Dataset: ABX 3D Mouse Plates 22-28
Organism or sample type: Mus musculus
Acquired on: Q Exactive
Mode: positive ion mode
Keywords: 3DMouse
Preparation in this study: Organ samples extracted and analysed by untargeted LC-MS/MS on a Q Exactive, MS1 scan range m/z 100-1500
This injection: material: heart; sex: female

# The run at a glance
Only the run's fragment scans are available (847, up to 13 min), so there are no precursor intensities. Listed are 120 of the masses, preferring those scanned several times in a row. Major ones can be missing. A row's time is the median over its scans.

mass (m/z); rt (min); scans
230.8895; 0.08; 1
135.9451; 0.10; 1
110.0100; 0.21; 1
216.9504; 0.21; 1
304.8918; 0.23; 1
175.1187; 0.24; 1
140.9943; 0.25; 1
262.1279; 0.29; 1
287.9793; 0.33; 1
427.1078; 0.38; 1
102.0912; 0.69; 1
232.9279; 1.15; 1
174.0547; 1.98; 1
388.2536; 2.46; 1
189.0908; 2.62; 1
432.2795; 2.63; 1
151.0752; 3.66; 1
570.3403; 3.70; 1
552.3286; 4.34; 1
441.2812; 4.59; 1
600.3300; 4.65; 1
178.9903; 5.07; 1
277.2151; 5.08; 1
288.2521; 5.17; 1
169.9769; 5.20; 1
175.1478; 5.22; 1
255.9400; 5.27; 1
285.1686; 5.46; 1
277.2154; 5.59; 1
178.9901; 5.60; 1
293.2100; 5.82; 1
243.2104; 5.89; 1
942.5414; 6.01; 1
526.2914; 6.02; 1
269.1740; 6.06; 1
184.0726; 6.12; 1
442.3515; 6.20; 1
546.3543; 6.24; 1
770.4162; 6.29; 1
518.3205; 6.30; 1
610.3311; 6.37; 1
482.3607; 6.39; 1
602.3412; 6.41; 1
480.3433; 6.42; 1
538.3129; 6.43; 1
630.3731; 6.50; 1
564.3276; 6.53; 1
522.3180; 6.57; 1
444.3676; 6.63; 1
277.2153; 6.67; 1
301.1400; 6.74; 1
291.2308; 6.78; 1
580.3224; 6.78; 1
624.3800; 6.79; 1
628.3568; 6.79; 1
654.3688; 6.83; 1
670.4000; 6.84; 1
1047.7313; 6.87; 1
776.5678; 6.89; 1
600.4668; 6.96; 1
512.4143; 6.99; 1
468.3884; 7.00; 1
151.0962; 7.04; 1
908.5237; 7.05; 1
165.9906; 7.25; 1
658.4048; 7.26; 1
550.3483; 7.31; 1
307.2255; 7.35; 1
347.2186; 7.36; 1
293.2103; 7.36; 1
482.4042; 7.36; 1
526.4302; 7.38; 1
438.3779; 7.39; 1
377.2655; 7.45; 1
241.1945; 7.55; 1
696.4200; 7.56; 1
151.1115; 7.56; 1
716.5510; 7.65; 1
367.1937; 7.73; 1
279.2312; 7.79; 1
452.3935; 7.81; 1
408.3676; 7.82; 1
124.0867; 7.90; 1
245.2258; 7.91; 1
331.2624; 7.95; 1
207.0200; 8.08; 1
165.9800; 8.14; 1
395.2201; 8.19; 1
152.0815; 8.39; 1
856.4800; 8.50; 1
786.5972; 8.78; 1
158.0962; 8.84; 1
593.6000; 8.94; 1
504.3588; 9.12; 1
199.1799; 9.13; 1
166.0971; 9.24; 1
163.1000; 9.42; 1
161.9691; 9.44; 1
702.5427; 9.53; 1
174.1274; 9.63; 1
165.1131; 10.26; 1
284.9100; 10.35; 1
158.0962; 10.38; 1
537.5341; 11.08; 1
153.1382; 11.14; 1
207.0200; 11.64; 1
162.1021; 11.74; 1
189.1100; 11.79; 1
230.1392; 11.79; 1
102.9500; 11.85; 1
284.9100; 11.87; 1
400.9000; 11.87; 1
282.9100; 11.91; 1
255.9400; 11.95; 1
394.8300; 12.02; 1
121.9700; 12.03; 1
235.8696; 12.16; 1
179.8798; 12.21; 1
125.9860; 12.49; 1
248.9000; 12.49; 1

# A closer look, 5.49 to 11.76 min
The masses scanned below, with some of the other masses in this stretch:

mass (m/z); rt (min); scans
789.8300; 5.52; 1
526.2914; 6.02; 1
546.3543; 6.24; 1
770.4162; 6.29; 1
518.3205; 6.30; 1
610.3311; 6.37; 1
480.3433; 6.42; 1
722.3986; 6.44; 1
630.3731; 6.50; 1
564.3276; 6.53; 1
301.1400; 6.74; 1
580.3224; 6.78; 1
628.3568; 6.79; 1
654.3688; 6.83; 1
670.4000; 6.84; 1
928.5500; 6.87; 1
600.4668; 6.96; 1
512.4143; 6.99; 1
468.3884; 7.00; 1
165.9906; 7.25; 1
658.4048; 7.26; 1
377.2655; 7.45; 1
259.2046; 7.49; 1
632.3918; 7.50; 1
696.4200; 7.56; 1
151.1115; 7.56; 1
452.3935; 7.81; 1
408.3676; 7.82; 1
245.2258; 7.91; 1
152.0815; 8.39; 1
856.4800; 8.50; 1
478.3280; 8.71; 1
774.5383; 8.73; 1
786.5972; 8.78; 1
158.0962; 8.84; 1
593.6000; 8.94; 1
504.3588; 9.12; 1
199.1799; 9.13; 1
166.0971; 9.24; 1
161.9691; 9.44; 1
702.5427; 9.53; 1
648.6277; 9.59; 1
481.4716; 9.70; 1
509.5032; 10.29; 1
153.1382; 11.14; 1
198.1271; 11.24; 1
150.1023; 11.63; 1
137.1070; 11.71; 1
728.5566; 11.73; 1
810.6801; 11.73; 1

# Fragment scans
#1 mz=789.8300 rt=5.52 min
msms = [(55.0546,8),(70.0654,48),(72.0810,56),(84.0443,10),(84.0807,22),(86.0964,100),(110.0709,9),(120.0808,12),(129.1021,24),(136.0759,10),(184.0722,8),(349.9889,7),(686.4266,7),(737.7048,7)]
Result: Fragments with one fitting formula: 136.0759 C8H10NO+, 129.1021 C6H13N2O+, 120.0808 C8H10N+, 110.0709 C5H8N3+, 86.0964 C5H12N+, 84.0807 C5H10N+, 84.0443 C4H6NO+, 72.0810 C4H10N+, 70.0654 C4H8N+, 55.0546 C4H7+. Often a marker: 84.0807 (lysine or pipecolate immonium), 70.0654 (proline immonium); isomers are possible. No formula scored well. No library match.

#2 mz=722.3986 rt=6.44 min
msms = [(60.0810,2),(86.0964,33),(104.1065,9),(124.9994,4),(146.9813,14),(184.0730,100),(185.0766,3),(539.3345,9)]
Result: Fragments with one fitting formula: 104.1065 C5H14NO+, 86.0964 C5H12N+. No formula scored well. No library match.

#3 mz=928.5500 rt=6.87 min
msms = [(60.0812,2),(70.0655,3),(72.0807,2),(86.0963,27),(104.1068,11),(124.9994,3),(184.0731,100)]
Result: Fragments with one fitting formula: 104.1068 C5H14NO+, 86.0963 C5H12N+. No formula scored well. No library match.

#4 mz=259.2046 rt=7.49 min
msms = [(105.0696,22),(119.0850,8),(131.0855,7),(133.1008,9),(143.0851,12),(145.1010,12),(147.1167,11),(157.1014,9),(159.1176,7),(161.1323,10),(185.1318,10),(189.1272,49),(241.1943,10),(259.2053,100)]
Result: Ion formula C18H27O+; adduct and structure open. A better scan would help confirm this. (p = 0.95).
Peaks:
259.2053 = C18H27O+ precursor
241.1943 = C18H25+ (loss of H2O)
189.1272 = C13H17O+ (loss of C5H10)
185.1318 = C14H17+ (loss of C4H10O)
161.1323 = C12H17+ (loss of C6H10O)
157.1014 = C12H13+
147.1167 = C11H15+
145.1010 = C11H13+
143.0851 = C11H11+
133.1008 = C10H13+
131.0855 = C10H11+
119.0850 = C9H11+
105.0696 = C8H9+

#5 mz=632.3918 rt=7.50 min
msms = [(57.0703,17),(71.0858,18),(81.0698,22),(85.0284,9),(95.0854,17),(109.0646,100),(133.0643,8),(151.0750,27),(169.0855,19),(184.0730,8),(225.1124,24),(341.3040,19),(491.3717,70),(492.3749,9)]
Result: Tentative composition C32H59NO9P+. (p = 0.69).
Peaks:
491.3717 = C30H51O5+
341.3040 = C21H41O3+
225.1124 = C12H17O4+
184.0730 = C5H15NO4P+
169.0855 = C9H13O3+
151.0750 = C9H11O2+
133.0643 = C9H9O+
109.0646 = C7H9O+
95.0854 = C7H11+
85.0284 = C4H5O2+
81.0698 = C6H9+
71.0858 = C5H11+
57.0703 = C4H9+

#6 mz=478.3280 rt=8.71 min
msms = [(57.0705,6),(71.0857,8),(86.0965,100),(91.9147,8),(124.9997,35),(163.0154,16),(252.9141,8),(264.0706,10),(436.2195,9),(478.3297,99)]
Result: Ion formula C24H49NO6P+; adduct and structure open. (p = 1.00).
Peaks:
478.3297 = C24H49NO6P+ precursor
163.0154 = C5H8O4P+
124.9997 = C2H6O4P+
86.0965 = C5H12N+
71.0857 = C5H11+
57.0705 = C4H9+

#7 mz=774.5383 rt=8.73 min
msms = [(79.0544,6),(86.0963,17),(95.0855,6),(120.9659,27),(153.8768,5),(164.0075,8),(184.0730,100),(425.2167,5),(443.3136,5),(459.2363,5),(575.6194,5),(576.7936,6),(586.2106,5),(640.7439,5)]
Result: The ion is best explained as C45H77NO7P+.
Peaks:
184.0730 = C5H15NO4P+
95.0855 = C7H11+
86.0963 = C5H12N+
79.0544 = C6H7+

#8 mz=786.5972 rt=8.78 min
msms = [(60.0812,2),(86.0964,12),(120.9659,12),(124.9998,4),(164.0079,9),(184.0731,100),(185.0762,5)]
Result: Fragments are those of a phosphatidylcholine. Mass fits PC 36:2, C44H84NO8P, as [M+H]+.
Peaks:
184.0731 = C5H15NO4P+
124.9998 = C2H6O4P+
86.0964 = C5H12N+

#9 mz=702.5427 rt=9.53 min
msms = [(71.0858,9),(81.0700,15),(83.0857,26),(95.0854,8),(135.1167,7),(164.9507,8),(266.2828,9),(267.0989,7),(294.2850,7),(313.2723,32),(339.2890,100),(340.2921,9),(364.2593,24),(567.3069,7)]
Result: Ion formula C39H77NO7P+; adduct and structure open. (p = 1.00).
Peaks:
364.2593 = C18H39NO4P+
339.2890 = C21H39O3+
313.2723 = C19H37O3+
267.0989 = C10H20O6P+
266.2828 = C18H36N+
135.1167 = C10H15+
95.0854 = C7H11+
83.0857 = C6H11+
81.0700 = C6H9+
71.0858 = C5H11+

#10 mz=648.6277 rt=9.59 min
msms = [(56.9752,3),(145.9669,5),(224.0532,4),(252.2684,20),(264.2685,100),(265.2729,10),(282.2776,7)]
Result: [M+H]+ of Cer 18:1;O2/24:1, C42H81NO3 (rule-based lipid annotation).
Peaks:
282.2776 = C18H36NO+
264.2685 = C18H34N+
252.2684 = C17H34N+

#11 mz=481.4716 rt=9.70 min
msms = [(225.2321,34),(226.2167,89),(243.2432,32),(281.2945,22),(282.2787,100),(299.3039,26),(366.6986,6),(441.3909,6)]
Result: Likely formula C30H60N2O2 ([M+H]+, ion C30H61N2O2+). (p = 0.95).
Peaks:
282.2787 = C18H36NO+
281.2945 = C18H37N2+
243.2432 = C14H31N2O+
226.2167 = C14H28NO+
225.2321 = C14H29N2+
Ranked candidates for C30H60N2O2 [M+H]+:
CCCCCCCCCCCCCCCC(=O)NCCNC(=O)CCCCCCCCCCC (in silico) 0.18
none of these 0.82

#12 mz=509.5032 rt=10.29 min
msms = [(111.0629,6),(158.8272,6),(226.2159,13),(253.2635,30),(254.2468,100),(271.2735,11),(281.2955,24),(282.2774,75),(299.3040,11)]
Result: Likely formula C32H64N2O2 ([M+H]+, ion C32H65N2O2+). (p = 0.92).
Peaks:
299.3040 = C18H39N2O+
281.2955 = C18H37N2+
271.2735 = C16H35N2O+
254.2468 = C16H32NO+
253.2635 = C16H33N2+
226.2159 = C14H28NO+
Ranked candidates for C32H64N2O2 [M+H]+:
N-[2-(tetradecanoylamino)ethyl]hexadecanamide, CCCCCCCCCCCCCCCC(=O)NCCNC(=O)CCCCCCCCCCCCC 0.50
none of these 0.50

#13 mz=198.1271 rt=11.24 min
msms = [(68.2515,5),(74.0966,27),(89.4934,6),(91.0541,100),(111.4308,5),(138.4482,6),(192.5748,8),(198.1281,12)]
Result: Ion formula C14H16N+; adduct and structure open. (p = 1.00).
Peaks:
198.1281 = C14H16N+ precursor
91.0541 = C7H7+

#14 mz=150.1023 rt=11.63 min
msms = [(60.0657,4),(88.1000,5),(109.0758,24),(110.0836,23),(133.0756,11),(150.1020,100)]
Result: Ion formula C8H12N3+; adduct and structure open. (p = 0.99).
Peaks:
150.1020 = C8H12N3+ precursor
133.0756 = C8H9N2+ (loss of NH3)
109.0758 = C6H9N2+ (loss of C2H3N)

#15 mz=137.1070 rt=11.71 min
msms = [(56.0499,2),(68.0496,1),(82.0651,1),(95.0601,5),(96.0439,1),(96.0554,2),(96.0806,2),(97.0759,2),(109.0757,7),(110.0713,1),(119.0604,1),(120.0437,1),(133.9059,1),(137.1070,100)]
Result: Ion formula C8H13N2+; adduct and structure open. (p = 1.00).
Peaks:
137.1070 = C8H13N2+ precursor
109.0757 = C6H9N2+ (loss of C2H4)
97.0759 = C5H9N2+ (loss of C3H4)
96.0806 = C6H10N+ (loss of C2H3N)
95.0601 = C5H7N2+ (loss of C3H6)
82.0651 = C5H8N+ (loss of C3H5N)
68.0496 = C4H6N+ (loss of C4H7N)
56.0499 = C3H6N+ (loss of C5H7N)

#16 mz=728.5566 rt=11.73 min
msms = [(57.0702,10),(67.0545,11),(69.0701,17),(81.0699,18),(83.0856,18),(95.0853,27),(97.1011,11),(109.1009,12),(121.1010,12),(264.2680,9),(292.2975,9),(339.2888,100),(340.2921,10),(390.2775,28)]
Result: Ion formula C41H79NO7P+; adduct and structure open. (p = 1.00).
Peaks:
339.2888 = C21H39O3+
264.2680 = C18H34N+
121.1010 = C9H13+
109.1009 = C8H13+
97.1011 = C7H13+
95.0853 = C7H11+
83.0856 = C6H11+
81.0699 = C6H9+
69.0701 = C5H9+
67.0545 = C5H7+
57.0702 = C4H9+

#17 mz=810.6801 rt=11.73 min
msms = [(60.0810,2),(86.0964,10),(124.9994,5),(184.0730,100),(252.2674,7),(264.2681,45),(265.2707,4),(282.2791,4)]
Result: Level 3: HexCer 18:1;O2/24:1 | C48H91NO8 | [M+H]+.
Peaks:
264.2681 = C18H34N+
252.2674 = C17H34N+

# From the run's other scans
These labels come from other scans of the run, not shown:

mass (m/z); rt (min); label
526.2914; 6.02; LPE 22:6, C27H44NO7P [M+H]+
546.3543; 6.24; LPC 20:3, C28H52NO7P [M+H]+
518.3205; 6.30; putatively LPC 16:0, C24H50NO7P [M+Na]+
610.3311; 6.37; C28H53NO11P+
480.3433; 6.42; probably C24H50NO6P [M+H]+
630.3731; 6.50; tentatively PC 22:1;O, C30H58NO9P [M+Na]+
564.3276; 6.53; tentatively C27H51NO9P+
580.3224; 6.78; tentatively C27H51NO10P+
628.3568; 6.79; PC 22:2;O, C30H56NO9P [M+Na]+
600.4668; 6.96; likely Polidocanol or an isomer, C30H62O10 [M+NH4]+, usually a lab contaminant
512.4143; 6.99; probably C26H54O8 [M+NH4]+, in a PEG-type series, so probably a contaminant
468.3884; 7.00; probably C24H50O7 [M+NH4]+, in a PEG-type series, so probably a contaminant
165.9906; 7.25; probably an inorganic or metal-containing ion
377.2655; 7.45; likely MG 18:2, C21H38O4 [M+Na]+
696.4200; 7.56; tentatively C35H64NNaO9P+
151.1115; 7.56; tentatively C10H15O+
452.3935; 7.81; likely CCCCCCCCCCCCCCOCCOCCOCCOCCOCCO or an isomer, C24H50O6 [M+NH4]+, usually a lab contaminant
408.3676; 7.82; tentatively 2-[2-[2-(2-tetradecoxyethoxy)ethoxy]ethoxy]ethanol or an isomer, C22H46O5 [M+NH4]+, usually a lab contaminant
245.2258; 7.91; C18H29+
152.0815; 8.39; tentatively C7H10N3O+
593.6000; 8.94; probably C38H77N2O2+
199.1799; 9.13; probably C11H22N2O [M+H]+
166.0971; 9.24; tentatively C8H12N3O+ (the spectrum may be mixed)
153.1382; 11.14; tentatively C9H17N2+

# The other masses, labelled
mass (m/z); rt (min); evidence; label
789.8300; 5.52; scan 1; unknown
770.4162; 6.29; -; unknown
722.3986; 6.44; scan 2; unknown
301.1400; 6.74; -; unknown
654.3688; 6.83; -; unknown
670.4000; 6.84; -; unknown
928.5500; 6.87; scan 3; unknown
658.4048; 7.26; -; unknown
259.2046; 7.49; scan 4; probably C18H27O+
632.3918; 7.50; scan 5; tentatively C32H59NO9P+
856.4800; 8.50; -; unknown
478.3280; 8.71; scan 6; C24H49NO6P+
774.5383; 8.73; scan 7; C45H77NO7P+
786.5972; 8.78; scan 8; PC 36:2, C44H84NO8P [M+H]+
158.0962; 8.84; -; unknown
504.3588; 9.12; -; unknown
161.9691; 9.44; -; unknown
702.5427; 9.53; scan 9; C39H77NO7P+
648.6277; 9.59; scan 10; Cer 18:1;O2/24:1, C42H81NO3 [M+H]+
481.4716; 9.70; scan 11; probably C30H60N2O2 [M+H]+
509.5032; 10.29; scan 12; probably C32H64N2O2 [M+H]+
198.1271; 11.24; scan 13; C14H16N+
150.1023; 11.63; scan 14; C8H12N3+
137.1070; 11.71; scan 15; C8H13N2+
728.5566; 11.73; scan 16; C41H79NO7P+
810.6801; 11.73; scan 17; HexCer 18:1;O2/24:1, C48H91NO8 [M+H]+